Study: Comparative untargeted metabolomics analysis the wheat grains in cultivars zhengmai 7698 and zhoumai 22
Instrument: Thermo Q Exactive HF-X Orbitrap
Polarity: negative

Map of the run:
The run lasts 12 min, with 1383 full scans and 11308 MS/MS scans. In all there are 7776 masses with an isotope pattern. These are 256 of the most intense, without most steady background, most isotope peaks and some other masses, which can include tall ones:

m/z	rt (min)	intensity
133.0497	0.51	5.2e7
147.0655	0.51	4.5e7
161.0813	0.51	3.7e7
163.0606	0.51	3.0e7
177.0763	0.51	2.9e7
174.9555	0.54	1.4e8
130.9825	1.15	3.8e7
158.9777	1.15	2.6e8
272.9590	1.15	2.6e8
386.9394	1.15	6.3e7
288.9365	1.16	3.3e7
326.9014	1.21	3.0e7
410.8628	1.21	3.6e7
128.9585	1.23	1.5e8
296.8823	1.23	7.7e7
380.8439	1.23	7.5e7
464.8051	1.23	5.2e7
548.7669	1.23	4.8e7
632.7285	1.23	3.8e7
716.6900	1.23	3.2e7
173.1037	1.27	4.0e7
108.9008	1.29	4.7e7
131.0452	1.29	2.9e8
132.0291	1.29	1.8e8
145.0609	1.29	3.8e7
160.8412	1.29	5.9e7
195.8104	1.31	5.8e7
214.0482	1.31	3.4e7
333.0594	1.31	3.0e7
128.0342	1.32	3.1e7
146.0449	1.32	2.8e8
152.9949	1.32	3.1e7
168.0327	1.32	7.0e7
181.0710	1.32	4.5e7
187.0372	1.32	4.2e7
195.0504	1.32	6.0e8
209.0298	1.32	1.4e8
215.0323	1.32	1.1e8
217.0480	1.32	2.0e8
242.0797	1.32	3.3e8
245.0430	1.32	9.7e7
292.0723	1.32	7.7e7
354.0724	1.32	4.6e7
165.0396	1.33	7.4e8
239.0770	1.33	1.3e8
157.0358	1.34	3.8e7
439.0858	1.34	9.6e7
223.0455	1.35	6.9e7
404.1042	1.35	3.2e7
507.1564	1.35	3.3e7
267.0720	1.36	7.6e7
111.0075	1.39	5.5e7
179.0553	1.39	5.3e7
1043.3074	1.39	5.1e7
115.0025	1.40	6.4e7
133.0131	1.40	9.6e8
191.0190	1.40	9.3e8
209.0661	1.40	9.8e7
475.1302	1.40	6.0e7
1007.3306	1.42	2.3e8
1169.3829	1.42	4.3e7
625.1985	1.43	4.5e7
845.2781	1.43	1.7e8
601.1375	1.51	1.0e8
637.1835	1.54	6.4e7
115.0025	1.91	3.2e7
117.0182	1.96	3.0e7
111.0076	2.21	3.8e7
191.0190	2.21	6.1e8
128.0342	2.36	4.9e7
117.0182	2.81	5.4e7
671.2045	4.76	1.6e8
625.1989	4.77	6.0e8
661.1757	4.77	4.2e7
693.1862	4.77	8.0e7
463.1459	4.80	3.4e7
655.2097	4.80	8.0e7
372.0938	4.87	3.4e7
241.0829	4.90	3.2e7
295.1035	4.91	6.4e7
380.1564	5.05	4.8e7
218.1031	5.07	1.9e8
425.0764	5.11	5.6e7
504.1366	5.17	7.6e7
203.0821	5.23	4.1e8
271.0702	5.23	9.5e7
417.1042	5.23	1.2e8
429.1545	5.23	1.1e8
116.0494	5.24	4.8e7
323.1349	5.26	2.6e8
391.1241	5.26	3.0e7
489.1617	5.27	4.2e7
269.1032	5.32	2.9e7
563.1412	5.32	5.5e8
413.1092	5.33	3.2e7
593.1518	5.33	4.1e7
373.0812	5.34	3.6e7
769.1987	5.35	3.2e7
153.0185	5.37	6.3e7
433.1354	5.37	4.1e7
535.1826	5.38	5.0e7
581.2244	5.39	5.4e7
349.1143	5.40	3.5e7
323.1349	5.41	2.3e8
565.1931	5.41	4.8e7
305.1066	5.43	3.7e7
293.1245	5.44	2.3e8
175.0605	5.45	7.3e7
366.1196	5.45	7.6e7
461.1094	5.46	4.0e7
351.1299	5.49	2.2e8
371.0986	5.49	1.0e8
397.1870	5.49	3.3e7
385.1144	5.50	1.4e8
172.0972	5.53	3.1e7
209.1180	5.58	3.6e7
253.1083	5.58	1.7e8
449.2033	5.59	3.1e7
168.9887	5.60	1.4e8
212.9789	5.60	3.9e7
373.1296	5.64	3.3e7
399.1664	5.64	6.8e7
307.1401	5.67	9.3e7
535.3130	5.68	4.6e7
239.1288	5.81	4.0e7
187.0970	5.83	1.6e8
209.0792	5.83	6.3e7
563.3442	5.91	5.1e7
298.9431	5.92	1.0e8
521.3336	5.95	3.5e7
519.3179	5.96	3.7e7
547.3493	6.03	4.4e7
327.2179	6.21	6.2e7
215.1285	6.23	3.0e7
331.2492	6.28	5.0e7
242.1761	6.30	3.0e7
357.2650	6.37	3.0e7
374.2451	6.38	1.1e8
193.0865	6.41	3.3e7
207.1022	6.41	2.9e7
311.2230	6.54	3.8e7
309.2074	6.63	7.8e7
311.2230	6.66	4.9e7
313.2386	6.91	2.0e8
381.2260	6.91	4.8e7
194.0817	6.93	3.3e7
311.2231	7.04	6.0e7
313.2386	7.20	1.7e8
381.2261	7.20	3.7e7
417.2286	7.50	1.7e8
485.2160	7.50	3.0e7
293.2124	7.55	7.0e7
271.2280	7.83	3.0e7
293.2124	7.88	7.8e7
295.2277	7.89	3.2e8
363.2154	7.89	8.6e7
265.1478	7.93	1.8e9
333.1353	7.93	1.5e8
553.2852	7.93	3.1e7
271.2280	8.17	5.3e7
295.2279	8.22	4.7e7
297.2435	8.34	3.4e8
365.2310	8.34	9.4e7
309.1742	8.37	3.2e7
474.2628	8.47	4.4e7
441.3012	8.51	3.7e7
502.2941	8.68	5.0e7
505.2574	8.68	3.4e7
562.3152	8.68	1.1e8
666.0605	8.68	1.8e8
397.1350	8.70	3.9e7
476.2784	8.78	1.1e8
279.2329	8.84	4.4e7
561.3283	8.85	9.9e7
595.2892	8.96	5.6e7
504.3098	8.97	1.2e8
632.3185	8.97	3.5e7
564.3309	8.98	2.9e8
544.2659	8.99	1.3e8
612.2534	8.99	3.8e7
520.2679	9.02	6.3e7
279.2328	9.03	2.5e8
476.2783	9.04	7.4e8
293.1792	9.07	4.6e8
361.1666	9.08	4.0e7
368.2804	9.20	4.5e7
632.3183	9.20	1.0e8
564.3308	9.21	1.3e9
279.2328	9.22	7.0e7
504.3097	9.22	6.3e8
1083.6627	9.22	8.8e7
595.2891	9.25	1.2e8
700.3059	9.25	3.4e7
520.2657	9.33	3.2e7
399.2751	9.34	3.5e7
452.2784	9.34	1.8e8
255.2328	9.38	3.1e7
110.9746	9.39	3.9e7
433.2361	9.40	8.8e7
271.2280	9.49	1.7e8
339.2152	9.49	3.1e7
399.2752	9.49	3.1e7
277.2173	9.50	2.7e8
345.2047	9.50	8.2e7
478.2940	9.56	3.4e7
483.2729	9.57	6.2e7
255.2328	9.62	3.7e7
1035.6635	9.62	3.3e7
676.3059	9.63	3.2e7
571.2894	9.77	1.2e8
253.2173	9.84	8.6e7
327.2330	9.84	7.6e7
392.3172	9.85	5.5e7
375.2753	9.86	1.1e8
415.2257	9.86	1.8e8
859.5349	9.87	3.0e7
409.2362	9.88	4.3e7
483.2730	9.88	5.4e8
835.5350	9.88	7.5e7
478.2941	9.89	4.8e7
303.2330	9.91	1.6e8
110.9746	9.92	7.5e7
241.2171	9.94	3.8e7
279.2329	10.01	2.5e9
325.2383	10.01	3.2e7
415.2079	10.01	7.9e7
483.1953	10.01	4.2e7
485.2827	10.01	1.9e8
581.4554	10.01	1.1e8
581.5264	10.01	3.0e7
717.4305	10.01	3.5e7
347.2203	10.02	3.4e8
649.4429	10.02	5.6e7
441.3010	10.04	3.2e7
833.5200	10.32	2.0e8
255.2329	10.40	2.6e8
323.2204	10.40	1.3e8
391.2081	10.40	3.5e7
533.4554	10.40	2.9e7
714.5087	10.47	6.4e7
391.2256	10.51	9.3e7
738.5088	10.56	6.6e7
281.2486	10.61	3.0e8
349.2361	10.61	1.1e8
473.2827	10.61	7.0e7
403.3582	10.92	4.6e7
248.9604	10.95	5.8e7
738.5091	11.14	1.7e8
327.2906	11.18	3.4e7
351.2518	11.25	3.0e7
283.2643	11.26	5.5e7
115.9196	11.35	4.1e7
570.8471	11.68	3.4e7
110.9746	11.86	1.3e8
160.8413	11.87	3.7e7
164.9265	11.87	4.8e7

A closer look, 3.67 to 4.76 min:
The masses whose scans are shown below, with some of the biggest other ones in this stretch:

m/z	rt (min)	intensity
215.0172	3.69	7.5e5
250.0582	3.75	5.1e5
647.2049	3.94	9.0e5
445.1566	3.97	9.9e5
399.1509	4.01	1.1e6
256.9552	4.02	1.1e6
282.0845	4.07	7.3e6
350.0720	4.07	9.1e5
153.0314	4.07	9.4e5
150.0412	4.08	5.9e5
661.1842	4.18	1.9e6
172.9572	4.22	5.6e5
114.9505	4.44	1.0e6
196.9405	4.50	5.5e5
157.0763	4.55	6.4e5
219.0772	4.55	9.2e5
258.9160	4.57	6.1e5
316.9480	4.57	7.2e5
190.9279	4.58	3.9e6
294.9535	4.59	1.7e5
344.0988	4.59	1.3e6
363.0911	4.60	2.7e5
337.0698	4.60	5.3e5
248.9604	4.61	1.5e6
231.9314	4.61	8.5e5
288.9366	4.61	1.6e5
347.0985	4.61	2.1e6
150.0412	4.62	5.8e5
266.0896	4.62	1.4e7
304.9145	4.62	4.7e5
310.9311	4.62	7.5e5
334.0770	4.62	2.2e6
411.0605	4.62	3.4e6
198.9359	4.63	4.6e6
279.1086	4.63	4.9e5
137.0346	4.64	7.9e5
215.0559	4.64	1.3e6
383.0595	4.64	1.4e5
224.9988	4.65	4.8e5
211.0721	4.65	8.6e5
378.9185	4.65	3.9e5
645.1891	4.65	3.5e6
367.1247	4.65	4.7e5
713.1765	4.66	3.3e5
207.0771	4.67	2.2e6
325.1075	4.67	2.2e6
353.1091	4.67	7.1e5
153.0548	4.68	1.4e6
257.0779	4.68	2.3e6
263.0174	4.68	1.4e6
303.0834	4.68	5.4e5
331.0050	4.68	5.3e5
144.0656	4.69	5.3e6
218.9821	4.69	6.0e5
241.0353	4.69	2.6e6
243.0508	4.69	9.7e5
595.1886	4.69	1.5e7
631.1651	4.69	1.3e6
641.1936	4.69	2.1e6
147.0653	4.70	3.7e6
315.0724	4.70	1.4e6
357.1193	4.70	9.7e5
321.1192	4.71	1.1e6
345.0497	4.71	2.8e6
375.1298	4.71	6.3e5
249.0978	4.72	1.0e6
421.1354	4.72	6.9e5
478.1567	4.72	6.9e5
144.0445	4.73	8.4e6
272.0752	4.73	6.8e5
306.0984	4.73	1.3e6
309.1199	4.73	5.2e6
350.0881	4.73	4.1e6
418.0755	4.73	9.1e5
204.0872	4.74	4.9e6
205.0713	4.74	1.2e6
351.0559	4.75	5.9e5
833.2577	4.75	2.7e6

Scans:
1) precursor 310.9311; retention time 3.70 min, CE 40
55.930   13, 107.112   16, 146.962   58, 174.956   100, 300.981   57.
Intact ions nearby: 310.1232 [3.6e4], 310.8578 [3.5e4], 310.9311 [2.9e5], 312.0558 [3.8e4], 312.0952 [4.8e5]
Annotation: Likely inorganic or metal-containing ion. Estimated probability 0.65.

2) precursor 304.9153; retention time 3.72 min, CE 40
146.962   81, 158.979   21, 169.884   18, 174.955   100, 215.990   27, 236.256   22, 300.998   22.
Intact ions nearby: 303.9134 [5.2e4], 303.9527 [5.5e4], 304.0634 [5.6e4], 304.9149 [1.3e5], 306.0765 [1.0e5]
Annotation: Likely inorganic or metal-containing ion. This scan alone may not settle the call. Estimated probability 0.77.

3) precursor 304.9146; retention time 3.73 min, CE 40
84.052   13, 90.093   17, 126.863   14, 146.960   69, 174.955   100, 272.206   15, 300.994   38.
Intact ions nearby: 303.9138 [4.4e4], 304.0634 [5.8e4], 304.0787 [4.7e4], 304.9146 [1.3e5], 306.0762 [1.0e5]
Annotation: Likely inorganic or metal-containing ion. This scan alone may not settle the call. Estimated probability 0.78.

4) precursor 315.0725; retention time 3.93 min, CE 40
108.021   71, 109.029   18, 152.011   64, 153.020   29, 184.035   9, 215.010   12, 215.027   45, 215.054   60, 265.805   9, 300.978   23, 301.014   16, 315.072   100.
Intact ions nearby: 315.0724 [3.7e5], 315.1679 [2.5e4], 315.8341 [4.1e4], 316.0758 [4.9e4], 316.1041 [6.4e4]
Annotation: [M-H]- of C13H16O9; a weak lead is gentisic acid 5-O-beta-glucoside, O=C(O)c1cc(OC2OC(CO)C(O)C(O)C2O)ccc1O or something close to it.

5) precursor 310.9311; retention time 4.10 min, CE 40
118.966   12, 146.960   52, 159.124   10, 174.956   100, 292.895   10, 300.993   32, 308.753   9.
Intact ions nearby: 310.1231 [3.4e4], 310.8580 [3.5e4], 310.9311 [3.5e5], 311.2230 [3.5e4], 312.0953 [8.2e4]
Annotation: Likely inorganic or metal-containing ion. Estimated probability 0.80.

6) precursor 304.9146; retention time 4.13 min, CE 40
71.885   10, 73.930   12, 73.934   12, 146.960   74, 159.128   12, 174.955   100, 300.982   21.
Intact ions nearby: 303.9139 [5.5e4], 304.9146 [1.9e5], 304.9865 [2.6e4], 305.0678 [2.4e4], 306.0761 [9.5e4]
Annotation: Likely inorganic or metal-containing ion. Estimated probability 0.80.

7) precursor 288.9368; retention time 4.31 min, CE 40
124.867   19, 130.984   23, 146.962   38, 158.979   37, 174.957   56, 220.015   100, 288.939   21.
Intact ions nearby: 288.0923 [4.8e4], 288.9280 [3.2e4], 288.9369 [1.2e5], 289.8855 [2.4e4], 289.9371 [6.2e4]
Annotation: Likely inorganic or metal-containing ion. Estimated probability 0.65.

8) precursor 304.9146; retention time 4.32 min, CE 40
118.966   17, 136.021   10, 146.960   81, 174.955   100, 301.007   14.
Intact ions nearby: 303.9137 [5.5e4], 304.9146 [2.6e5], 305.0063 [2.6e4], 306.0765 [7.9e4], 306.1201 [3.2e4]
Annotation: Likely inorganic or metal-containing ion. This scan alone may not settle the call. Estimated probability 0.78.

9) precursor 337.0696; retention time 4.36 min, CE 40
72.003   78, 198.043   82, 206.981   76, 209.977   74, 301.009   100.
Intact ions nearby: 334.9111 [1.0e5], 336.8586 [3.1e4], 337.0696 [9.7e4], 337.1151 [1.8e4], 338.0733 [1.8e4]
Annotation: Tentative composition C13H18ClO8-. This ion alone may not settle the call. Much of the strong signal is not assigned to this ion.

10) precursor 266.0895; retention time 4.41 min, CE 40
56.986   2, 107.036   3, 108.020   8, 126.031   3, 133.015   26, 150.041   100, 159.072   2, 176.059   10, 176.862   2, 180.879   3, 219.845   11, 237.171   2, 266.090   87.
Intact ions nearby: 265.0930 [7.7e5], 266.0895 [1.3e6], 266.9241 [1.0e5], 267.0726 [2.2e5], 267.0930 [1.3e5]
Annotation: [M-H]- of 2'-Deoxyguanosine (C10H13N5O4); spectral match. Oc1nc(=N)[nH]c2c1ncn2C1CC(O)C(CO)O1. Belongs to Nucleosides, nucleotides, and analogues / Purine nucleosides.
Peak formulas, by exact mass: 266.090 = C10H12N5O4- (precursor) | 150.041 = C5H4N5O- (piece *n1cnc2c(O)nc(=N)[nH]c21) | 108.020 = C4H2N3O- | 107.036 = C4H3N4-

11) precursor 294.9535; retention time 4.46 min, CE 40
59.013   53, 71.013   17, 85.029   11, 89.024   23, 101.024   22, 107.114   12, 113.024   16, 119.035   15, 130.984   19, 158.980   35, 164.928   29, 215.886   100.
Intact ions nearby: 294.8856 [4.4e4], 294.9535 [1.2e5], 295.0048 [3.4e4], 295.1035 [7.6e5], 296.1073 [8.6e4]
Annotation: Unassigned. The spectrum may be mixed.

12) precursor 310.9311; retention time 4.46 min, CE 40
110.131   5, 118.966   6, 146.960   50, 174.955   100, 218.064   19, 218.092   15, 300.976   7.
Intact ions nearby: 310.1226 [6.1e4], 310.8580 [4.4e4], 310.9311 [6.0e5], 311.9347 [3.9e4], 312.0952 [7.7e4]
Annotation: Likely inorganic or metal-containing ion. Estimated probability 0.80.

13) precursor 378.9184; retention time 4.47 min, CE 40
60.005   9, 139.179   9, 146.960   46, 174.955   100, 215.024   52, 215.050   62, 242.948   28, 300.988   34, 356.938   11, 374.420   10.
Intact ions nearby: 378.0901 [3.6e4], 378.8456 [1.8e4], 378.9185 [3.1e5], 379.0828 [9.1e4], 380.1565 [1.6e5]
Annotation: Likely inorganic or metal-containing ion. This scan alone may not settle the call. Estimated probability 0.78.

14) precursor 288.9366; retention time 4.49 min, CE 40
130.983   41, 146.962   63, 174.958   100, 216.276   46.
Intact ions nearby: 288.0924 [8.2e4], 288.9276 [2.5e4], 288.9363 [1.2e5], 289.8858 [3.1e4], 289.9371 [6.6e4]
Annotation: Likely inorganic or metal-containing ion. Estimated probability 0.80.

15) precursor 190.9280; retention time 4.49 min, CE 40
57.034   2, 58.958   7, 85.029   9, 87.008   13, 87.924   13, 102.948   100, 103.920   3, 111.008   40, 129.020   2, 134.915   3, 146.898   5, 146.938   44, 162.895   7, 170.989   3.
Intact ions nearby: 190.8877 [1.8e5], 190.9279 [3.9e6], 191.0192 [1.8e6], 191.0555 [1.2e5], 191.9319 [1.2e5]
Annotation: Likely inorganic or metal-containing ion. Estimated probability 0.80.

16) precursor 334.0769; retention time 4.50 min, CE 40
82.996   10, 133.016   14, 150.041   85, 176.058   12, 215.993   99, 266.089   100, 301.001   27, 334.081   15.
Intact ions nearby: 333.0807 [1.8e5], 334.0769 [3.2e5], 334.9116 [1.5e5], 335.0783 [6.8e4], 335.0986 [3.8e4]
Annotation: Comes out with scan 10, and the two masses fit one molecule, C10H13N5O4, as [M-H]- there and [M-H+HCOONa]- here. The ion is then C11H13N5NaO6-.
Peak formulas, by exact mass: 176.058 = C9H8N2O2-• | 150.041 = C5H4N5O-

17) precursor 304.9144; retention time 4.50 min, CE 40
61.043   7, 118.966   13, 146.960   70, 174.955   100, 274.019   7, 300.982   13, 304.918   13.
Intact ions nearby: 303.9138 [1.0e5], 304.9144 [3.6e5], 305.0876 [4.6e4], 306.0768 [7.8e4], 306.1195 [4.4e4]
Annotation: Likely inorganic or metal-containing ion. Estimated probability 0.80.

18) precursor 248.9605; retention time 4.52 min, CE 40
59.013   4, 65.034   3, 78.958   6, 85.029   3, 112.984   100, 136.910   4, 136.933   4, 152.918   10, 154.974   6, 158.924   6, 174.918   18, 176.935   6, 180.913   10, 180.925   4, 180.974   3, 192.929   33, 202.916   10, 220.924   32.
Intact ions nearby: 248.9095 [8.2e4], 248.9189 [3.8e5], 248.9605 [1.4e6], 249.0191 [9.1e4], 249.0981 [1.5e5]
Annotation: Likely inorganic or metal-containing ion. Estimated probability 0.80.

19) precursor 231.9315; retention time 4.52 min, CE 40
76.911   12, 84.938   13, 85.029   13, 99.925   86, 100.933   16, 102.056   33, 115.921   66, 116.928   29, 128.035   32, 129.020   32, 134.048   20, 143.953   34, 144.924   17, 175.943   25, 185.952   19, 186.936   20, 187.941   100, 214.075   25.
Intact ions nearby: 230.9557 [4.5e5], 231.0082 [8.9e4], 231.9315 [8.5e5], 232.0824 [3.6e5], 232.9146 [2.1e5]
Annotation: Likely inorganic or metal-containing ion. Estimated probability 0.80.

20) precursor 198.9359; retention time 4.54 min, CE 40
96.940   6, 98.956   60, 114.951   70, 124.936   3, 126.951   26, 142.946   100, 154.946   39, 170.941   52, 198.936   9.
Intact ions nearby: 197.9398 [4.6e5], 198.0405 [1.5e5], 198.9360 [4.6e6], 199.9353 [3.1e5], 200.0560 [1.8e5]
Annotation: Likely inorganic or metal-containing ion. Estimated probability 0.80.

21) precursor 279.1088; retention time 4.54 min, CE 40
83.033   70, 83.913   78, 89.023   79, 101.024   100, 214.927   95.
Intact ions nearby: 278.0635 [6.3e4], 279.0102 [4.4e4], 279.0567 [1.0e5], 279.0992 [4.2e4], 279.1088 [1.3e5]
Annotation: Tentative composition C11H19O8-. Much of the strong signal is not assigned to this ion. The spectrum may be mixed.

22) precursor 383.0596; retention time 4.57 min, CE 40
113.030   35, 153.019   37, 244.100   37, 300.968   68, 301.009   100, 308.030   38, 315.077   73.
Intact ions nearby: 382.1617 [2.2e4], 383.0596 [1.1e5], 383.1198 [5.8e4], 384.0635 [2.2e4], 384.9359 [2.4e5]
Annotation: This mass peaks at the same time as that of scan 4, and the two masses fit one molecule, C13H16O9, as [M-H]- there and [M-H+HCOONa]- here. The ion is then C14H16NaO11-.

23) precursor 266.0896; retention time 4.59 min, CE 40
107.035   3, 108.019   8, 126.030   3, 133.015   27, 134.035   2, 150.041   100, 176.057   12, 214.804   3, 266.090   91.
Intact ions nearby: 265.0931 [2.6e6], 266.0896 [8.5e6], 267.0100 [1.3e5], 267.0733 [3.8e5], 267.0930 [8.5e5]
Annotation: 2'-Deoxyguanosine, C10H13N5O4, [M-H]-, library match (level 2). SMILES N=c1nc(O)c2ncn(C3CC(O)C(CO)O3)c2[nH]1. Compound class: Purine nucleosides.
Peak formulas, by exact mass: 266.090 = C10H12N5O4- (precursor) | 176.057 = C7H6N5O- | 150.041 = C5H4N5O- (piece *n1cnc2c(O)nc(=N)[nH]c21) | 134.035 = C6H4N3O- | 126.030 = C4H4N3O2- | 108.019 = C4H2N3O-

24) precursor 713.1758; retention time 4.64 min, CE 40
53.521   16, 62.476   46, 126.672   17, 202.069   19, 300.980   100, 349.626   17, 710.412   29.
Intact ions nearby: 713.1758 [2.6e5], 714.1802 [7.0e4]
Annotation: Tentative composition C25H38NaO22-. This ion alone may not settle the call. Much of the strong signal is not assigned to this ion.

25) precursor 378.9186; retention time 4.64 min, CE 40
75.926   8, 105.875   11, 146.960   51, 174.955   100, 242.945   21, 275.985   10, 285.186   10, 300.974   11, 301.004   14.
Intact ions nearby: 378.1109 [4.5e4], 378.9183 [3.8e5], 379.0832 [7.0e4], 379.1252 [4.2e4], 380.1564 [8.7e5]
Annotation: Likely inorganic or metal-containing ion. Estimated probability 0.80.

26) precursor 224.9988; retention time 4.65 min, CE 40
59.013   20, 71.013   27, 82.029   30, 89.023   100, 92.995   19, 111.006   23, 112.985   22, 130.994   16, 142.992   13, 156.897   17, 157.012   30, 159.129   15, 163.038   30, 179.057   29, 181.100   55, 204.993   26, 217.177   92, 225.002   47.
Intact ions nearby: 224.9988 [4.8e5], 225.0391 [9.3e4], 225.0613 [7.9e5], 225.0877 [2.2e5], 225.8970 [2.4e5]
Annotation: No annotation. The spectrum may be mixed.

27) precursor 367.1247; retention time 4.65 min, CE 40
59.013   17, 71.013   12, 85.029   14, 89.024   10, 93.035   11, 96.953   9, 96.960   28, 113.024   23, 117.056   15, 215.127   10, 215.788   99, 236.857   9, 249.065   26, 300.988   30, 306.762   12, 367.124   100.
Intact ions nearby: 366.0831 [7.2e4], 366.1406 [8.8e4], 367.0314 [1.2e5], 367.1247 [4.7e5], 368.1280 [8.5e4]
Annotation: Tentative composition C14H23O11-. This scan alone may not settle the call.

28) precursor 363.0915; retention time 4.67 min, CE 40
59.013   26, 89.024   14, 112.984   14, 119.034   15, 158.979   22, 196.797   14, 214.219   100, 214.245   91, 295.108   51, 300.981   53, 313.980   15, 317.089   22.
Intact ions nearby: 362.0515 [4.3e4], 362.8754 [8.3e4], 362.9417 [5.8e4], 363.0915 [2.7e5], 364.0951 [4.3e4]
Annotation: Unassigned.

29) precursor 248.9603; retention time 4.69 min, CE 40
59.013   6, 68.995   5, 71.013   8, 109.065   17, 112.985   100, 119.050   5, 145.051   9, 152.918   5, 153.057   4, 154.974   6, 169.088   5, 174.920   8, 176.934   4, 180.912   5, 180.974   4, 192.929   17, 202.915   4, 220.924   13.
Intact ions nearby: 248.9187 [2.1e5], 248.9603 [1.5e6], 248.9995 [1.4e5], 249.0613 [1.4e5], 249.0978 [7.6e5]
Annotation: Likely inorganic or metal-containing ion. Estimated probability 0.80. The spectrum may be mixed.

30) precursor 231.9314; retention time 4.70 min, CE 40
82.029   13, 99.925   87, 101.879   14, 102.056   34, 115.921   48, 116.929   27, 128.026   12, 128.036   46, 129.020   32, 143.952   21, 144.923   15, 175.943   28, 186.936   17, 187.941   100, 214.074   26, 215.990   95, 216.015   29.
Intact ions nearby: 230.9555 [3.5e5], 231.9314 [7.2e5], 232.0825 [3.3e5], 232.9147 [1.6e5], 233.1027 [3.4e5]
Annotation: Likely inorganic or metal-containing ion. This scan alone may not settle the call. Estimated probability 0.78.

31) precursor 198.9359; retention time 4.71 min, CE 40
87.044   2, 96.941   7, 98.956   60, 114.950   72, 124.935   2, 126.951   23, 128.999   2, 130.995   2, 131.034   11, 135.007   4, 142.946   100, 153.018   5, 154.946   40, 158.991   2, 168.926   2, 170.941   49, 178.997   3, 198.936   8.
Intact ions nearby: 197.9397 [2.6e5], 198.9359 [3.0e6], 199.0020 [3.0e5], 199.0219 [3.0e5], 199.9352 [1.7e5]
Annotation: Likely inorganic or metal-containing ion. Estimated probability 0.80.

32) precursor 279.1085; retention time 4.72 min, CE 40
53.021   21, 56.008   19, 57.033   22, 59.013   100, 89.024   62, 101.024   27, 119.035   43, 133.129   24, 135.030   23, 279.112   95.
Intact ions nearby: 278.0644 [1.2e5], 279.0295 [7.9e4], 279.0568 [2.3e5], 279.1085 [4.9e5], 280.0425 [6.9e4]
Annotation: No annotation.

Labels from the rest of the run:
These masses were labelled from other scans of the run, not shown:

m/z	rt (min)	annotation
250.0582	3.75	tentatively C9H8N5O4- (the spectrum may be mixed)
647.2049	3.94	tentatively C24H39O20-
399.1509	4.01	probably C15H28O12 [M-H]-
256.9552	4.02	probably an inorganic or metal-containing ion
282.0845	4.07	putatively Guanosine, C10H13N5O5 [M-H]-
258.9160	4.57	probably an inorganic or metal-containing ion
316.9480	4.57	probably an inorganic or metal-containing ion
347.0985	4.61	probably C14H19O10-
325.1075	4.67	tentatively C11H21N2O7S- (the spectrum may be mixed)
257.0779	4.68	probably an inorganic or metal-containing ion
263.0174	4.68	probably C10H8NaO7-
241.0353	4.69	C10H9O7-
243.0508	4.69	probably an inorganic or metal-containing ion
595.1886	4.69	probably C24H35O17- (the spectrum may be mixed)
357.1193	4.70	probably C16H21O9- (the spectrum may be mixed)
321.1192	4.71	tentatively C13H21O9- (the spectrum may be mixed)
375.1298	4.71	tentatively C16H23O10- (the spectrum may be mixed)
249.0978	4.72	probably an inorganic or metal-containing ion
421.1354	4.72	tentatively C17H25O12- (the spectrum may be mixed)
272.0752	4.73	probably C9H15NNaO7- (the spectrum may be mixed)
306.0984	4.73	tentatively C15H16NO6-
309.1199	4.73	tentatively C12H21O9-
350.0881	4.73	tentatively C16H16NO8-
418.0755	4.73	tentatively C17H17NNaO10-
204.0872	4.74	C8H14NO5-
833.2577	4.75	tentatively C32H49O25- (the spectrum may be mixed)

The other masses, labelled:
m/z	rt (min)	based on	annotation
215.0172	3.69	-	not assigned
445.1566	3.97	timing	probably [M+HCOO]- of the molecule that gives 399.1509 (C15H28O12)
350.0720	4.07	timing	probably [M-H+HCOONa]- of the molecule that gives 282.0845 (putatively Guanosine)
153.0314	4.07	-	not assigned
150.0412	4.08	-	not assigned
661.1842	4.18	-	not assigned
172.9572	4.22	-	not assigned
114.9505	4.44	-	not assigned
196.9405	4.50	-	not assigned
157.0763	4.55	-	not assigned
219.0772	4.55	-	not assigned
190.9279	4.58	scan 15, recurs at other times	probably an inorganic or metal-containing ion (perhaps background, or a peak's tail)
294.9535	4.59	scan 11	not assigned
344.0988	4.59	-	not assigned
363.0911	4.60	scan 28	not assigned
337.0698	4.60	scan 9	tentatively C13H18ClO8- (the spectrum may be mixed)
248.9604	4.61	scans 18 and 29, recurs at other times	probably an inorganic or metal-containing ion (perhaps background, or a peak's tail)
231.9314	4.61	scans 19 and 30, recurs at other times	probably an inorganic or metal-containing ion (perhaps background, or a peak's tail)
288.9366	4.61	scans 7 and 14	probably an inorganic or metal-containing ion
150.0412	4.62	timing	probably an in-source fragment of the molecule that gives 266.0896 (putatively 2'-Deoxyguanosine)
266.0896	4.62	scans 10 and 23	putatively 2'-Deoxyguanosine, C10H13N5O4 [M-H]-
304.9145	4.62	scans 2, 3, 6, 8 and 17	probably an inorganic or metal-containing ion
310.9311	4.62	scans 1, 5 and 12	probably an inorganic or metal-containing ion
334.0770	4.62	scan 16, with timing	probably [M-H+HCOONa]- of the molecule that gives 266.0896 (putatively 2'-Deoxyguanosine)
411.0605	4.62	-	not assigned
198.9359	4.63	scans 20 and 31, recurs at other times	probably an inorganic or metal-containing ion (perhaps background, or a peak's tail)
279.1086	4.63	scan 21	tentatively C11H19O8- (the spectrum may be mixed)
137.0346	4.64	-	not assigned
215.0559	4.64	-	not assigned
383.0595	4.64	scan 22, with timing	probably [M-H+HCOONa]- of the molecule that gives 315.0724 (tentatively gentisic acid 5-O-beta-glucoside or an isomer)
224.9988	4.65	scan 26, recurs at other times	not assigned (perhaps background, or a peak's tail)
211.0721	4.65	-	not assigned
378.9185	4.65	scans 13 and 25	probably an inorganic or metal-containing ion
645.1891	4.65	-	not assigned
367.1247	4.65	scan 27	tentatively C14H23O11-
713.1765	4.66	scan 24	tentatively C25H38NaO22- (the spectrum may be mixed)
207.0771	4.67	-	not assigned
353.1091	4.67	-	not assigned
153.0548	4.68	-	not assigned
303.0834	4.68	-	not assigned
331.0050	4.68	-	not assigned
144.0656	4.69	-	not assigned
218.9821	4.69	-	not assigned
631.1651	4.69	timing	probably [M+Cl]- of the molecule that gives 595.1886 (C24H36O17)
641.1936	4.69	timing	probably [M+HCOO]- of the molecule that gives 595.1886 (C24H36O17)
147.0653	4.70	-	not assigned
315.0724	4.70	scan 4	tentatively gentisic acid 5-O-beta-glucoside or an isomer, C13H16O9 [M-H]-
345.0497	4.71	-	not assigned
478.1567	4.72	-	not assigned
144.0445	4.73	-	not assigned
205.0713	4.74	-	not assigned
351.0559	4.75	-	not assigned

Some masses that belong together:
- At 4.01 min, 2 masses probably come from one molecule, C15H28O12: 399.1509 [M-H]- and 445.1566 [M+HCOO]-.
- At 4.07 min, 2 masses probably come from one molecule, putatively Guanosine (C10H13N5O5): 282.0845 [M-H]- and 350.0720 [M-H+HCOONa]-.
- At 4.62 min, 3 masses probably come from one molecule, putatively 2'-Deoxyguanosine (C10H13N5O4): 266.0896 [M-H]-, 334.0770 [M-H+HCOONa]- and 150.0412 fragment.
- At 4.69 min, 3 masses probably come from one molecule, C24H36O17: 595.1886 [M-H]-, 641.1936 [M+HCOO]- and 631.1651 [M+Cl]-.
- At 4.70 min, 2 masses probably come from one molecule, tentatively gentisic acid 5-O-beta-glucoside or an isomer (C13H16O9): 315.0724 [M-H]- and 383.0595 [M-H+HCOONa]-.